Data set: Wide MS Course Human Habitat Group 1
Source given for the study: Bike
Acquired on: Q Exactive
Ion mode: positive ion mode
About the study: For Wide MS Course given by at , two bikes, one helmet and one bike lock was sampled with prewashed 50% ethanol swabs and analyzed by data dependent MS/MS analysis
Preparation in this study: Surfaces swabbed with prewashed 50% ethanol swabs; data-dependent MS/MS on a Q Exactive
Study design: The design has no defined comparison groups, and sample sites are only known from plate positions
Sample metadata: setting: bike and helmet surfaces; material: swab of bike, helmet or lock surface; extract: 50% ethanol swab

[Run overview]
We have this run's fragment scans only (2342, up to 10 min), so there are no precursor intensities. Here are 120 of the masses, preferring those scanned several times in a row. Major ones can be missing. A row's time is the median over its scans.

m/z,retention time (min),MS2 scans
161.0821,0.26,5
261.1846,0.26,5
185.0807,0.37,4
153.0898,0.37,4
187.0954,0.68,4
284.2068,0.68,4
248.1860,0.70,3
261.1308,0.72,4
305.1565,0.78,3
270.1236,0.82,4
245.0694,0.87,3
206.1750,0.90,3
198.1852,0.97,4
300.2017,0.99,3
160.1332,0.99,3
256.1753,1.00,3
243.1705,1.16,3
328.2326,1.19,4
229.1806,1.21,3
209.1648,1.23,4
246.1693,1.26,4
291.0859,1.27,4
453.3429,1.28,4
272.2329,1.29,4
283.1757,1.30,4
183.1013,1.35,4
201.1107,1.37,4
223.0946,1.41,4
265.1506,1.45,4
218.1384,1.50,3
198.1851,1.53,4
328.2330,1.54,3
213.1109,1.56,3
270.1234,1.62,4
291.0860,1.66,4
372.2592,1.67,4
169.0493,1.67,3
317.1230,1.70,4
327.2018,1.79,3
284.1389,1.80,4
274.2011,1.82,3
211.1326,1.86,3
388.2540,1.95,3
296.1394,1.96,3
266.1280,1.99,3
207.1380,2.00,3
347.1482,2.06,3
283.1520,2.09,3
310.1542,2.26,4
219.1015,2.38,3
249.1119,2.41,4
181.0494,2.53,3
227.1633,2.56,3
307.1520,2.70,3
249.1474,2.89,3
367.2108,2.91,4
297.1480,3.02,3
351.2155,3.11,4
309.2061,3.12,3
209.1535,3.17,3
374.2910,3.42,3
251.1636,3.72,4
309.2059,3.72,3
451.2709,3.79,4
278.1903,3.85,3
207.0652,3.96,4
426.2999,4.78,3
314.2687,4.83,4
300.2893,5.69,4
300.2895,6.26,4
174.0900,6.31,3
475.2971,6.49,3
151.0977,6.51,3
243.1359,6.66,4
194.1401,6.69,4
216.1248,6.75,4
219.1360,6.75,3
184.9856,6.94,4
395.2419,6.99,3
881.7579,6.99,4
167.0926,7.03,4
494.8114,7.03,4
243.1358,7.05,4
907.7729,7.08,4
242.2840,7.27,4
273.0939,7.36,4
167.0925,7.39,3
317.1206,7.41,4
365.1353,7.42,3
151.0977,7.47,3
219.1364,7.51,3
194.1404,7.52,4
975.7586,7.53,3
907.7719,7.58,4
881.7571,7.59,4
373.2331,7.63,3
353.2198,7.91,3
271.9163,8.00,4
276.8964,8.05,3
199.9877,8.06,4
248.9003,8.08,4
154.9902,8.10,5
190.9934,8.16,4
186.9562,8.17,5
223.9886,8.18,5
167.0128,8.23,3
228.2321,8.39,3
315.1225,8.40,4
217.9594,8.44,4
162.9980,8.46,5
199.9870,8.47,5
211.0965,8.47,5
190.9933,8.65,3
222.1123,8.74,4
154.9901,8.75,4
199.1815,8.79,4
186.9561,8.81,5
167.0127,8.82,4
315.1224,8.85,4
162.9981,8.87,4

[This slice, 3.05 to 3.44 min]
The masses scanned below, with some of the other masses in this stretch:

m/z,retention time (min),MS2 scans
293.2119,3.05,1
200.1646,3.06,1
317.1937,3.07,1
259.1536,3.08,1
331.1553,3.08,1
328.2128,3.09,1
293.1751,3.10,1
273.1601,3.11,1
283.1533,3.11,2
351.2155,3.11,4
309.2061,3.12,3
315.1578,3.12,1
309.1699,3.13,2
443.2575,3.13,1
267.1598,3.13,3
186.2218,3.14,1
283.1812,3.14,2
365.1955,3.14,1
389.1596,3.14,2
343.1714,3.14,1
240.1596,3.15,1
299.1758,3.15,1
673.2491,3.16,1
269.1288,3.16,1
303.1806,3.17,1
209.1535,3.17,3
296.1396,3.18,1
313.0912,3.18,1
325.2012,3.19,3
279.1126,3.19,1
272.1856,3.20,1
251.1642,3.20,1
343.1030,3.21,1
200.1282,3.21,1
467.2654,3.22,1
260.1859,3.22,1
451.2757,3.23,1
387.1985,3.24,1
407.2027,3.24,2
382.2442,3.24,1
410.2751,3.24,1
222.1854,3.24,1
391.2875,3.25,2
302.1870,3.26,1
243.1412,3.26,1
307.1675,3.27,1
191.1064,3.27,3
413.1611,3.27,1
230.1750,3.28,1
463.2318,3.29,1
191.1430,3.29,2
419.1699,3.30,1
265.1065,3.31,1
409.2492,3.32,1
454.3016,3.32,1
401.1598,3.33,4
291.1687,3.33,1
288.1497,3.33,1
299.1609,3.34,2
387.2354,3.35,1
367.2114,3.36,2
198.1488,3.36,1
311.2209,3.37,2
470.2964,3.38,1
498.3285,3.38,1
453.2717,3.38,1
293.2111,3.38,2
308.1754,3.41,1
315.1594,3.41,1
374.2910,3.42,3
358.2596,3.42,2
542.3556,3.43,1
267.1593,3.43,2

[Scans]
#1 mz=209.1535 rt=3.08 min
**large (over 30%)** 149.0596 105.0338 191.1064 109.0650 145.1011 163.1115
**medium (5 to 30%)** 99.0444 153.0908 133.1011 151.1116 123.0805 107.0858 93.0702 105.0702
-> C13H21O2+; most likely C13H20O2 as [M+H]+. No structure assigned.
Fragment ions:
- 93.0702: C7H9+ (C6H12O2 lost)
- 99.0444: C5H7O2+ (C8H14 lost)
- 105.0338: C7H5O+
- 105.0702: C8H9+ (C5H12O2 lost)
- 107.0858: C8H11+ (C5H10O2 lost)
- 109.0650: C7H9O+ (C6H12O lost)
- 123.0805: C8H11O+ (C5H10O lost)
- 133.1011: C10H13+ (C3H8O2 lost)
- 145.1011: C11H13+
- 151.1116: C10H15O+ (C3H6O lost)
- 153.0908: C9H13O2+ (C4H8 lost)
- 163.1115: C11H15O+ (C2H6O lost)

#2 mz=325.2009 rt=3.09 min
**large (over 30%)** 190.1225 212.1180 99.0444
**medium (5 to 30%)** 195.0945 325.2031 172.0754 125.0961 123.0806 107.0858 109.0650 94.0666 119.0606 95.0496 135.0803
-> Best ion formula, uncertain: C18H29O5+. This scan alone may not settle the call.

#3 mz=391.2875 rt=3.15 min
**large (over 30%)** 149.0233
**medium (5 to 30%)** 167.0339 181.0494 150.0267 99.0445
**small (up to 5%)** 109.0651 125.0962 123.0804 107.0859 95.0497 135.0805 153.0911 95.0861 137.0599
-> Candidate ion formulas, none certain: C21H43O4S+ 0.63. Top candidate: [M+H]+ of C21H42O4S. Under C21H43O4S+: assigned product ions: 125.0962 C8H13O+, 123.0804 C8H11O+, 109.0651 C7H9O+, 107.0859 C8H11+, 99.0445 C5H7O2+.

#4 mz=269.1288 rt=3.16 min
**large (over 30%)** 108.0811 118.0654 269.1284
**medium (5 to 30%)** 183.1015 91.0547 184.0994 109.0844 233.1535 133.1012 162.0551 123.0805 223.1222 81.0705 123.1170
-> C16H17N2O2+; most likely C16H16N2O2 as [M+H]+. No structure assigned.
Candidates for C16H16N2O2 [M+H]+, with the chance of each:
- N,N'-bis(4-methylphenyl)oxamide, Cc1ccc(NC(=O)C(=O)Nc2ccc(C)cc2)cc1: 8%
- N,N'-bis(2-methylphenyl)oxamide, Cc1ccccc1NC(=O)C(=O)Nc1ccccc1C: 7%
- something else: 85%
Fragment ions:
- 81.0705: C6H9+ (C10H8N2O2 lost)
- 91.0547: C7H7+ (C9H10N2O2 lost)
- 108.0811: C7H10N+ (C9H7NO2 lost)
- 118.0654: C8H8N+ (C8H9NO2 lost)
- 123.0805: C8H11O+ (C8H6N2O lost)
- 133.1012: C10H13+ (C6H4N2O2 lost)
- 162.0551: C9H8NO2+ (C7H9N lost)
- 184.0994: C12H12N2+•
- 223.1222: C15H15N2+ (CH2O2 lost)
- 269.1284: C16H17N2O2+ (precursor)

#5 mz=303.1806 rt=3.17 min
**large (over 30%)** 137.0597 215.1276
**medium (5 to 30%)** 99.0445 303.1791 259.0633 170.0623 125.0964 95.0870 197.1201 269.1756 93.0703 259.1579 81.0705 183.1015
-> Best ion formula, uncertain: C15H27O6+. Another ion of the same compound would help confirm this.
Fragment ions:
- 81.0705: C6H9+
- 93.0703: C7H9+
- 99.0445: C5H7O2+
- 125.0964: C8H13O+ (C7H14O5 lost)
- 137.0597: C8H9O2+
- 183.1015: C10H15O3+ (C5H12O3 lost)
- 215.1276: C11H19O4+ (C4H8O2 lost)
- 303.1791: C15H27O6+ (precursor)

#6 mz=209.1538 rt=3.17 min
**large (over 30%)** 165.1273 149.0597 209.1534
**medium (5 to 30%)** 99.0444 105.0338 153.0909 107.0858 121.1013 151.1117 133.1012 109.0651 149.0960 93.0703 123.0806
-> C13H21O2+; most likely C13H20O2 as [M+H]+. No structure assigned.
Fragment ions:
- 93.0703: C7H9+ (C6H12O2 lost)
- 99.0444: C5H7O2+ (C8H14 lost)
- 105.0338: C7H5O+
- 107.0858: C8H11+ (C5H10O2 lost)
- 109.0651: C7H9O+ (C6H12O lost)
- 123.0806: C8H11O+ (C5H10O lost)
- 133.1012: C10H13+ (C3H8O2 lost)
- 149.0960: C10H13O+ (C3H8O lost)
- 151.1117: C10H15O+ (C3H6O lost)
- 153.0909: C9H13O2+ (C4H8 lost)
- 165.1273: C11H17O+ (C2H4O lost)
- 209.1534: C13H21O2+ (precursor)

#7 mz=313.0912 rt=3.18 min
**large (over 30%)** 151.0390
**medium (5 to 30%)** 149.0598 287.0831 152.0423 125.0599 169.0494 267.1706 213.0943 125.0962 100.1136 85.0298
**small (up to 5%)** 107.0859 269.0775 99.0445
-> The ion is C14H17O8+.
Fragment ions:
- 99.0445: C5H7O2+
- 107.0859: C8H11+
- 125.0599: C7H9O2+ (C7H8O6 lost)
- 125.0962: C8H13O+ (C6H4O7 lost)
- 149.0598: C9H9O2+ (C5H8O6 lost)
- 151.0390: C8H7O3+ (C6H10O5 lost)
- 169.0494: C8H9O4+ (C6H8O4 lost)

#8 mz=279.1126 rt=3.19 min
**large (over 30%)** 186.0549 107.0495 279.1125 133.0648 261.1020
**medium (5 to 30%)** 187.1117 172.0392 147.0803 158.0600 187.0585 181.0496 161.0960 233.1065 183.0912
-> C17H15N2O2+; most likely C17H14N2O2 as [M+H]+. No structure assigned.
Fragment ions:
- 107.0495: C7H7O+ (C10H8N2O lost)
- 133.0648: C9H9O+ (C8H6N2O lost)
- 147.0803: C10H11O+ (C7H4N2O lost)
- 158.0600: C10H8NO+ (C7H7NO lost)
- 172.0392: C10H6NO2+ (C7H9N lost)
- 183.0912: C12H11N2+ (C5H4O2 lost)
- 186.0549: C11H8NO2+ (C6H7N lost)
- 233.1065: C16H13N2+ (CH2O2 lost)
- 261.1020: C17H13N2O+ (H2O lost)
- 279.1125: C17H15N2O2+ (precursor)

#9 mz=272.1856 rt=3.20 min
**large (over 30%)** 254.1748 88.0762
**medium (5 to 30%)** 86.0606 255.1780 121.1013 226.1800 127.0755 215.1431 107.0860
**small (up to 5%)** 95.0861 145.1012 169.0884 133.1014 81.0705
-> C14H26NO4+; most likely C14H25NO4 as [M+H]+. No structure assigned.
Candidates for C14H25NO4 [M+H]+, with the chance of each:
- O=C(O)CCCCCCCCC(=O)N1CCOCC1 (in silico): 16%
- something else: 84%
Fragment ions:
- 81.0705: C6H9+ (C8H17NO4 lost)
- 86.0606: C4H8NO+ (C10H18O3 lost)
- 88.0762: C4H10NO+ (C10H16O3 lost)
- 95.0861: C7H11+ (C7H15NO4 lost)
- 107.0860: C8H11+ (C6H15NO4 lost)
- 127.0755: C7H11O2+ (C7H15NO2 lost)
- 133.1014: C10H13+
- 145.1012: C11H13+
- 226.1800: C13H24NO2+ (CH2O2 lost)
- 254.1748: C14H24NO3+ (H2O lost)

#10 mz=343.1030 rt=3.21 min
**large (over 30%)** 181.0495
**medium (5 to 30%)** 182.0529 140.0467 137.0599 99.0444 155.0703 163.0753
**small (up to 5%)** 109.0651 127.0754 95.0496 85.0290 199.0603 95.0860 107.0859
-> C15H19O9+; most likely C15H20O10 as [M+H-H2O]+. No structure assigned. This scan alone may not settle the call.
Candidates for C15H20O10 [M+H-H2O]+, with the chance of each:
- COc1cc(C(=O)OCC2OC(O)C(O)C(O)C2O)cc(OC)c1O: 37%
- Benzoic acid + 1O, 2MeO, O-Hex, COc1cc(C(=O)OC2OC(CO)C(O)C(O)C2O)cc(OC)c1O: 7%
- COc1cc(C(=O)OC2C(O)OC(CO)C(O)C2O)cc(OC)c1O: 3%
- something else: 53%
Fragment ions:
- 99.0444: C5H7O2+
- 109.0651: C7H9O+
- 127.0754: C7H11O2+
- 137.0599: C8H9O2+
- 155.0703: C8H11O3+ (C7H8O6 lost)
- 163.0753: C10H11O2+ (C5H8O7 lost)
- 181.0495: C9H9O4+ (C6H10O5 lost)

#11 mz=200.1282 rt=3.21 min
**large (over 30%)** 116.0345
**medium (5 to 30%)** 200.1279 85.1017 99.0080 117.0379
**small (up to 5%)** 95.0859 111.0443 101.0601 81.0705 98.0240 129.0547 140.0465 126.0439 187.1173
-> C10H18NO3+; most likely C10H17NO3 as [M+H]+. No structure assigned.
Candidates for C10H17NO3 [M+H]+, with the chance of each:
- hexyl (Z)-4-amino-4-oxobut-2-enoate, CCCCCCOC(=O)C=CC(N)=O: 7%
- 4-(3-methylpentan-2-ylamino)-4-oxobut-2-enoic acid, CCC(C)C(C)NC(=O)C=CC(=O)O: 5%
- something else: 88%
Fragment ions:
- 85.1017: C6H13+ (C4H5NO3 lost)
- 95.0859: C7H11+ (C3H7NO3 lost)
- 99.0080: C4H3O3+ (C6H15N lost)
- 101.0601: C5H9O2+ (C5H9NO lost)
- 111.0443: C6H7O2+ (C4H11NO lost)
- 116.0345: C4H6NO3+ (C6H12 lost)
- 200.1279: C10H18NO3+ (precursor)

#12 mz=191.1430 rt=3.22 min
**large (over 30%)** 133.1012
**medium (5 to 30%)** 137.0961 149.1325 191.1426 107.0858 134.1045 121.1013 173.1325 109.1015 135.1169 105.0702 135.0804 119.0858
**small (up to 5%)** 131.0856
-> The ion is C13H19O+.
Fragment ions:
- 105.0702: C8H9+ (C5H10O lost)
- 107.0858: C8H11+ (C5H8O lost)
- 109.1015: C8H13+ (C5H6O lost)
- 119.0858: C9H11+ (C4H8O lost)
- 131.0856: C10H11+ (C3H8O lost)
- 133.1012: C10H13+ (C3H6O lost)
- 135.0804: C9H11O+ (C4H8 lost)
- 135.1169: C10H15+ (C3H4O lost)
- 137.0961: C9H13O+ (C4H6 lost)
- 149.1325: C11H17+ (C2H2O lost)
- 173.1325: C13H17+ (H2O lost)
- 191.1426: C13H19O+ (precursor)

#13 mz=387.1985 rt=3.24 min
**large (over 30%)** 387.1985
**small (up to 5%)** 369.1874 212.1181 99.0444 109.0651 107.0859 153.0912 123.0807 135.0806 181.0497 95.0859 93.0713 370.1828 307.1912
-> C17H32NaO8+; most likely C17H32O8 as [M+Na]+. No structure assigned. Another ion of the same compound would help confirm this.
Fragment ions:
- 95.0859: C7H11+
- 99.0444: C5H7O2+
- 107.0859: C8H11+
- 109.0651: C7H9O+
- 123.0807: C8H11O+
- 135.0806: C9H11O+
- 153.0912: C9H13O2+
- 181.0497: C9H9O4+
- 369.1874: C17H30NaO7+ (H2O lost)
- 387.1985: C17H32NaO8+ (precursor)

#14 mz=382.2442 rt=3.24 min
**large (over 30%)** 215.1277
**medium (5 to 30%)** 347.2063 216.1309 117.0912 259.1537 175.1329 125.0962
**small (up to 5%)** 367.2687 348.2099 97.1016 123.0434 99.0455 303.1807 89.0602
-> Comes out with scan 13, and the two masses fit one molecule, C17H32O8, as [M+Na]+ there and [M+NH4]+ here. That would make the ion C17H36NO8+.

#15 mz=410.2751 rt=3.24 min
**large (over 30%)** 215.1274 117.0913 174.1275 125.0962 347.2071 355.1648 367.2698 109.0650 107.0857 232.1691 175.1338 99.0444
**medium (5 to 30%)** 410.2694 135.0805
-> Candidate ion formulas, none certain: C19H40NO8+ 0.47. Mass differences fit HNCO to 367.2698. By mass alone: 174.1275 C12H16N+, 135.0805 C9H11O+, 125.0962 C8H13O+, 117.0913 C6H13O2+, 109.0650 C7H9O+, 107.0857 C8H11+, 99.0444 C5H7O2+.

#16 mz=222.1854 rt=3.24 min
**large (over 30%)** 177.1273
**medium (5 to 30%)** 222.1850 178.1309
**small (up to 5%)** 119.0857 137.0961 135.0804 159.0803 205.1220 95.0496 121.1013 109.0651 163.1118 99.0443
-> The ion is C14H24NO+.
Fragment ions:
- 177.1273: C12H17O+ (C2H7N lost)
- 222.1850: C14H24NO+ (precursor)

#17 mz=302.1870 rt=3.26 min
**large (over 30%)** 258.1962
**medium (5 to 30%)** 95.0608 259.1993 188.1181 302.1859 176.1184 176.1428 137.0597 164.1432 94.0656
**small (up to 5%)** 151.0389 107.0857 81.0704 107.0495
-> Candidate ion formulas, none certain: C17H24N3O2+ 0.46. By mass alone: 164.1432 C11H18N+, 95.0608 C5H7N2+, 94.0656 C6H8N+.

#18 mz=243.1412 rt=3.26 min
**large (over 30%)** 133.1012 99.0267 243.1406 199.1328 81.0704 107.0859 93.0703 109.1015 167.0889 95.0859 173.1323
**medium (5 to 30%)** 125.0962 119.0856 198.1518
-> The ion is C13H23O2S+.
Fragment ions:
- 81.0704: C6H9+ (C7H14O2S lost)
- 93.0703: C7H9+ (C6H14O2S lost)
- 95.0859: C7H11+ (C6H12O2S lost)
- 99.0267: C5H7S+ (C8H16O2 lost)
- 107.0859: C8H11+ (C5H12O2S lost)
- 109.1015: C8H13+ (C5H10O2S lost)
- 119.0856: C9H11+
- 125.0962: C8H13O+ (C5H10OS lost)
- 133.1012: C10H13+
- 167.0889: C10H15S+ (C3H8O2 lost)
- 173.1323: C13H17+
- 243.1406: C13H23O2S+ (precursor)

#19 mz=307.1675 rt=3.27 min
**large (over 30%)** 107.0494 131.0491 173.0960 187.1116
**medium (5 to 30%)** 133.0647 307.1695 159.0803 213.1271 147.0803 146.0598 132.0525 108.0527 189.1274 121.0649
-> The ion is C21H23O2+.
Fragment ions:
- 107.0494: C7H7O+
- 121.0649: C8H9O+ (C13H14O lost)
- 131.0491: C9H7O+ (C12H16O lost)
- 133.0647: C9H9O+ (C12H14O lost)
- 147.0803: C10H11O+ (C11H12O lost)
- 159.0803: C11H11O+ (C10H12O lost)
- 173.0960: C12H13O+ (C9H10O lost)
- 187.1116: C13H15O+ (C8H8O lost)
- 189.1274: C13H17O+ (C8H6O lost)
- 213.1271: C15H17O+ (C6H6O lost)
- 307.1695: C21H23O2+ (precursor)

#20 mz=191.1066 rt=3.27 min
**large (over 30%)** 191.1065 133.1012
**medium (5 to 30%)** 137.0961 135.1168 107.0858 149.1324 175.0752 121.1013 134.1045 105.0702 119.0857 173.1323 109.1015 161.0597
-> The ion is C12H15O2+. This scan alone may not settle the call.
Fragment ions:
- 105.0702: C8H9+ (C4H6O2 lost)
- 107.0858: C8H11+ (C4H4O2 lost)
- 109.1015: C8H13+ (C4H2O2 lost)
- 119.0857: C9H11+ (C3H4O2 lost)
- 133.1012: C10H13+ (C2H2O2 lost)
- 135.1168: C10H15+ (C2O2 lost)
- 137.0961: C9H13O+ (C3H2O lost)
- 161.0597: C10H9O2+ (C2H6 lost)
- 175.0752: C11H11O2+ (CH4 lost)
- 191.1065: C12H15O2+ (precursor)

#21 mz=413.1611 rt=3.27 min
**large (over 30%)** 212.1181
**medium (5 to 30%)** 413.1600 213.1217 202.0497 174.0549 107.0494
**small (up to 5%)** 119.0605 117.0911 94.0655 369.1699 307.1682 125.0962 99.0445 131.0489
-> Candidate ion formulas, none certain: C24H21N4O3+ 0.11. By mass alone: 107.0494 C7H7O+.

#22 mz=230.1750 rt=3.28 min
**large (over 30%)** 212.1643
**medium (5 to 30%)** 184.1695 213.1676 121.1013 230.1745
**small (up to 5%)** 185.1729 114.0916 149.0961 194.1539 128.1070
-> C12H24NO3+; most likely C12H23NO3 as [M+H]+. No structure assigned. Class: Fatty Acyls.
Candidates for C12H23NO3 [M+H]+, with the chance of each:
- 10-(dimethylamino)-10-oxodecanoic acid, CN(C)C(=O)CCCCCCCCC(=O)O (in silico): 20%
- something else: 80%
Fragment ions:
- 184.1695: C11H22NO+ (CH2O2 lost)
- 212.1643: C12H22NO2+ (H2O lost)
- 230.1745: C12H24NO3+ (precursor)

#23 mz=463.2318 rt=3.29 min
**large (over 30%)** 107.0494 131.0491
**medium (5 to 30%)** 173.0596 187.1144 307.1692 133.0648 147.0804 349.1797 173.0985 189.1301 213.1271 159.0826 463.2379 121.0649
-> Formula C25H34O8, ion [M+H]+. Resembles 2-[1,7-bis(4-hydroxyphenyl)heptan-3-yloxy]-6-(hydroxymethyl)oxane-3,4,5-triol (OCC1OC(OC(CCCCc2ccc(O)cc2)CCc2ccc(O)cc2)C(O)C(O)C1O) but not peak for peak; possibly an isomer. Compound class: Phenylpropanoids and polyketides > Diarylheptanoids.
Fragment ions:
- 107.0494: C7H7O+
- 121.0649: C8H9O+
- 131.0491: C9H7O+
- 133.0648: C9H9O+
- 147.0804: C10H11O+
- 173.0596: C11H9O2+
- 213.1271: C15H17O+
- 349.1797: C23H25O3+
- 463.2379: C25H35O8+ (precursor)

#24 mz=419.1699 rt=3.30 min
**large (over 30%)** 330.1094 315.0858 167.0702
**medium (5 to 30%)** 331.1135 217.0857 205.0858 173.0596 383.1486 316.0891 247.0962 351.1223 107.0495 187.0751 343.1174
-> [M+H]+ of C22H26O8; probably syringaresinol, COc1cc(C2OCC3C(c4cc(OC)c(O)c(OC)c4)OCC23)cc(OC)c1O or a near isomer.
Candidates for C22H26O8 [M+H]+, with the chance of each:
- syringaresinol, COc1cc(C2OCC3C(c4cc(OC)c(O)c(OC)c4)OCC23)cc(OC)c1O: 33%
- something else: 67%
Fragment ions:
- 107.0495: C7H7O+
- 167.0702: C9H11O3+
- 173.0596: C11H9O2+
- 187.0751: C12H11O2+
- 205.0858: C12H13O3+
- 217.0857: C13H13O3+
- 247.0962: C14H15O4+ (C8H12O4 lost)
- 315.0858: C17H15O6+ (C5H12O2 lost)
- 330.1094: C18H18O6+•
- 343.1174: C19H19O6+ (C3H8O2 lost)
- 351.1223: C21H19O5+
- 383.1486: C22H23O6+ (2 H2O lost)

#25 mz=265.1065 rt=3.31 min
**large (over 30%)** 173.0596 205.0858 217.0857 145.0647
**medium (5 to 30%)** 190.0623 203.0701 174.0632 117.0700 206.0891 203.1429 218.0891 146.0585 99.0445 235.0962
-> The ion is C14H17O5+.
Fragment ions:
- 99.0445: C5H7O2+ (C9H10O3 lost)
- 117.0700: C9H9+ (C5H8O5 lost)
- 145.0647: C10H9O+ (C4H8O4 lost)
- 173.0596: C11H9O2+ (C3H8O3 lost)
- 190.0623: C11H10O3+•
- 203.0701: C12H11O3+ (C2H6O2 lost)
- 205.0858: C12H13O3+ (C2H4O2 lost)
- 217.0857: C13H13O3+ (CH4O2 lost)
- 235.0962: C13H15O4+ (CH2O lost)

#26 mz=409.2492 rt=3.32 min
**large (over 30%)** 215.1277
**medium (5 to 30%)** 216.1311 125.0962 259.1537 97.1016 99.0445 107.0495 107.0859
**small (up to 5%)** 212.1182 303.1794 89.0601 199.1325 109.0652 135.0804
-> By mass alone: 125.0962 C8H13O+, 107.0859 C8H11+, 107.0495 C7H7O+, 99.0445 C5H7O2+, 97.1016 C7H13+.

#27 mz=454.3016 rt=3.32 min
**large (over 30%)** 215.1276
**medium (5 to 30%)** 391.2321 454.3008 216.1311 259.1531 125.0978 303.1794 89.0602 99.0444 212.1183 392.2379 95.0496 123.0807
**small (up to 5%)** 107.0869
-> C21H44NO9+; most likely C21H40O9 as [M+NH4]+. No structure assigned. This scan alone may not settle the call.
Fragment ions:
- 89.0602: C4H9O2+
- 95.0496: C6H7O+
- 99.0444: C5H7O2+
- 123.0807: C8H11O+
- 215.1276: C11H19O4+
- 391.2321: C19H35O8+
- 454.3008: C21H44NO9+ (precursor)

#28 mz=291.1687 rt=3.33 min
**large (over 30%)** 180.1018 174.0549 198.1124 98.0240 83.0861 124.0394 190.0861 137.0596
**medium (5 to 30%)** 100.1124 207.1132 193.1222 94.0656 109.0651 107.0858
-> By mass alone: 124.0394 C6H6NO2+, 109.0651 C7H9O+, 107.0858 C8H11+, 100.1124 C6H14N+, 98.0240 C4H4NO2+, 94.0656 C6H8N+, 83.0861 C6H11+.

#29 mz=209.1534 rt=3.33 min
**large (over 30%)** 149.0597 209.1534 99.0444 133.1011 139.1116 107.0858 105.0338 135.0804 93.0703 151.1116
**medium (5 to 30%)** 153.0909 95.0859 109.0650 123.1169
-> C13H21O2+; most likely C13H20O2 as [M+H]+. No structure assigned.
Fragment ions:
- 93.0703: C7H9+ (C6H12O2 lost)
- 95.0859: C7H11+ (C6H10O2 lost)
- 99.0444: C5H7O2+ (C8H14 lost)
- 105.0338: C7H5O+
- 107.0858: C8H11+ (C5H10O2 lost)
- 109.0650: C7H9O+ (C6H12O lost)
- 123.1169: C9H15+ (C4H6O2 lost)
- 133.1011: C10H13+ (C3H8O2 lost)
- 135.0804: C9H11O+ (C4H10O lost)
- 139.1116: C9H15O+ (C4H6O lost)
- 151.1116: C10H15O+ (C3H6O lost)
- 153.0909: C9H13O2+ (C4H8 lost)
- 209.1534: C13H21O2+ (precursor)

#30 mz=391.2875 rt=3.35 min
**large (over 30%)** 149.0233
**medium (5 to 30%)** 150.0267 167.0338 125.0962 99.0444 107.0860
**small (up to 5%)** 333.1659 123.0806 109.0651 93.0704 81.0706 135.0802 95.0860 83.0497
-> Candidate ion formulas, none certain: C21H43O4S+ 0.37. By mass alone: 125.0962 C8H13O+, 107.0860 C8H11+, 99.0444 C5H7O2+.

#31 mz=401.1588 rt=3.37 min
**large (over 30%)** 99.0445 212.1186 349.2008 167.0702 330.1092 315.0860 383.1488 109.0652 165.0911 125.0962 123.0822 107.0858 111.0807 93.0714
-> Comes out with scan 24, and the two masses fit one molecule, C22H26O8, as [M+H]+ there and [M+H-H2O]+ here. So this ion is probably C22H25O7+.
Fragment ions:
- 99.0445: C5H7O2+
- 107.0858: C8H11+
- 109.0652: C7H9O+
- 111.0807: C7H11O+
- 125.0962: C8H13O+
- 165.0911: C10H13O2+
- 167.0702: C9H11O3+
- 315.0860: C17H15O6+ (C5H10O lost)
- 330.1092: C18H18O6+•
- 383.1488: C22H23O6+ (H2O lost)

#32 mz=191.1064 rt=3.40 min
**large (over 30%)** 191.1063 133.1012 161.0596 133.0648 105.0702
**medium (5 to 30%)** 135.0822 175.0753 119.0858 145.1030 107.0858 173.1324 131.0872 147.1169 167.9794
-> The ion is C12H15O2+.
Fragment ions:
- 105.0702: C8H9+ (C4H6O2 lost)
- 107.0858: C8H11+ (C4H4O2 lost)
- 119.0858: C9H11+ (C3H4O2 lost)
- 133.0648: C9H9O+ (C3H6O lost)
- 133.1012: C10H13+ (C2H2O2 lost)
- 147.1169: C11H15+ (CO2 lost)
- 161.0596: C10H9O2+ (C2H6 lost)
- 175.0753: C11H11O2+ (CH4 lost)
- 191.1063: C12H15O2+ (precursor)

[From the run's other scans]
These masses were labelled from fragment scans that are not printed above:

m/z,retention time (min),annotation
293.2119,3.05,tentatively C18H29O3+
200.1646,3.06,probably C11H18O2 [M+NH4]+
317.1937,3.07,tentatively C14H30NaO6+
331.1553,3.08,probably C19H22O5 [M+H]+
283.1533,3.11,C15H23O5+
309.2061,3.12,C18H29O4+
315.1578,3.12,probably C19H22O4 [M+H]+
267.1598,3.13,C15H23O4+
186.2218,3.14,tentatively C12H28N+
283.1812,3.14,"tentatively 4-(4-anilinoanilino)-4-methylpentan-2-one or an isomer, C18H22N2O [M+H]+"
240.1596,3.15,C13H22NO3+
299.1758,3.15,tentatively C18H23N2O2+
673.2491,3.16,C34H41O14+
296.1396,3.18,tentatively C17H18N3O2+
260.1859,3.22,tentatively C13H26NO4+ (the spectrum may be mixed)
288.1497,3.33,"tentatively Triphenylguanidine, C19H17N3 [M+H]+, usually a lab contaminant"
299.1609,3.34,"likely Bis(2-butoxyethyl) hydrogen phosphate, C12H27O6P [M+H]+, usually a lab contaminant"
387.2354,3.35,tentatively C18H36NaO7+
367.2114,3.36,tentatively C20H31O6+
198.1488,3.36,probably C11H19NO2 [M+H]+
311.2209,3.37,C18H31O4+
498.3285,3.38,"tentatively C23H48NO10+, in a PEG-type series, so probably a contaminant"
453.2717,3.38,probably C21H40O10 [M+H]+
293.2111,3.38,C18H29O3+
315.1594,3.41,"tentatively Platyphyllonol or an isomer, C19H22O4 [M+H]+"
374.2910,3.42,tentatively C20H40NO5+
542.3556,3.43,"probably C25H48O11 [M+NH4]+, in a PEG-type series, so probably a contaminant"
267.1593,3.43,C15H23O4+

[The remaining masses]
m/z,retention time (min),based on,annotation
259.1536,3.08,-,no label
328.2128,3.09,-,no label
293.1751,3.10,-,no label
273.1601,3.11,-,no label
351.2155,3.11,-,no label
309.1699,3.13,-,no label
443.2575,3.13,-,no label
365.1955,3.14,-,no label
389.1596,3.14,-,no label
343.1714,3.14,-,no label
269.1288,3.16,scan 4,probably C16H16N2O2 [M+H]+
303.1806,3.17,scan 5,tentatively C15H27O6+
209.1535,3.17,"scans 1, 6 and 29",probably C13H20O2 [M+H]+
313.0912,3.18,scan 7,C14H17O8+
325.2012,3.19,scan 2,tentatively C18H29O5+
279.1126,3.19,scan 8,probably C17H14N2O2 [M+H]+
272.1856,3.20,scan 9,probably C14H25NO4 [M+H]+
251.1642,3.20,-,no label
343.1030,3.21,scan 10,probably C15H20O10 [M+H-H2O]+
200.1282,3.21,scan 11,probably C10H17NO3 [M+H]+
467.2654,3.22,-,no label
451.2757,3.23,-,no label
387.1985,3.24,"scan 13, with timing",probably [M+Na]+ of the molecule that gives 382.2442 (C17H32O8)
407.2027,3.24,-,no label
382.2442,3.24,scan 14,probably C17H32O8 [M+NH4]+ (the spectrum may be mixed)
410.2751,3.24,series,"likely an ethoxylated polymer, in a series with steps of C2H4O"
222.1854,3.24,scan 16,C14H24NO+
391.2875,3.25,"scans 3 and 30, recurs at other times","no label (perhaps background, or a peak's tail)"
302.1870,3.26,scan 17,no label
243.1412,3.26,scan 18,C13H23O2S+
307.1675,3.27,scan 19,C21H23O2+
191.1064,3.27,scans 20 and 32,probably C12H15O2+
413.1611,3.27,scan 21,no label
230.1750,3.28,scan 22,probably C12H23NO3 [M+H]+
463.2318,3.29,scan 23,"tentatively 2-[1,7-bis(4-hydroxyphenyl)heptan-3-yloxy]-6-(hydroxymethyl)oxane-3,4,5-triol or an isomer, C25H34O8 [M+H]+"
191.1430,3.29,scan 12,C13H19O+
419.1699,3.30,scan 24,"likely syringaresinol or an isomer, C22H26O8 [M+H]+"
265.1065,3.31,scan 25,C14H17O5+
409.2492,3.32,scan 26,no label
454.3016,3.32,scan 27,"probably C21H40O9 [M+NH4]+, in a PEG-type series, so probably a contaminant"
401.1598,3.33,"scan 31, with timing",probably [M+H-H2O]+ of the molecule that gives 419.1699 (likely syringaresinol or an isomer)
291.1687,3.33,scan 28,no label
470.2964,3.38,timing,probably [M+NH4]+ of the molecule that gives 453.2717 (C21H40O10)
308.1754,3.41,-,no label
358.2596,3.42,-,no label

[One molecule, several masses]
- At 3.24 min, 2 masses probably come from one molecule, C17H32O8: 382.2442 [M+NH4]+ and 387.1985 [M+Na]+.
- At 3.30 min, 2 masses probably come from one molecule, likely syringaresinol or an isomer (C22H26O8): 419.1699 [M+H]+ and 401.1598 [M+H-H2O]+.
- At 3.38 min, 2 masses probably come from one molecule, C21H40O10: 453.2717 [M+H]+ and 470.2964 [M+NH4]+.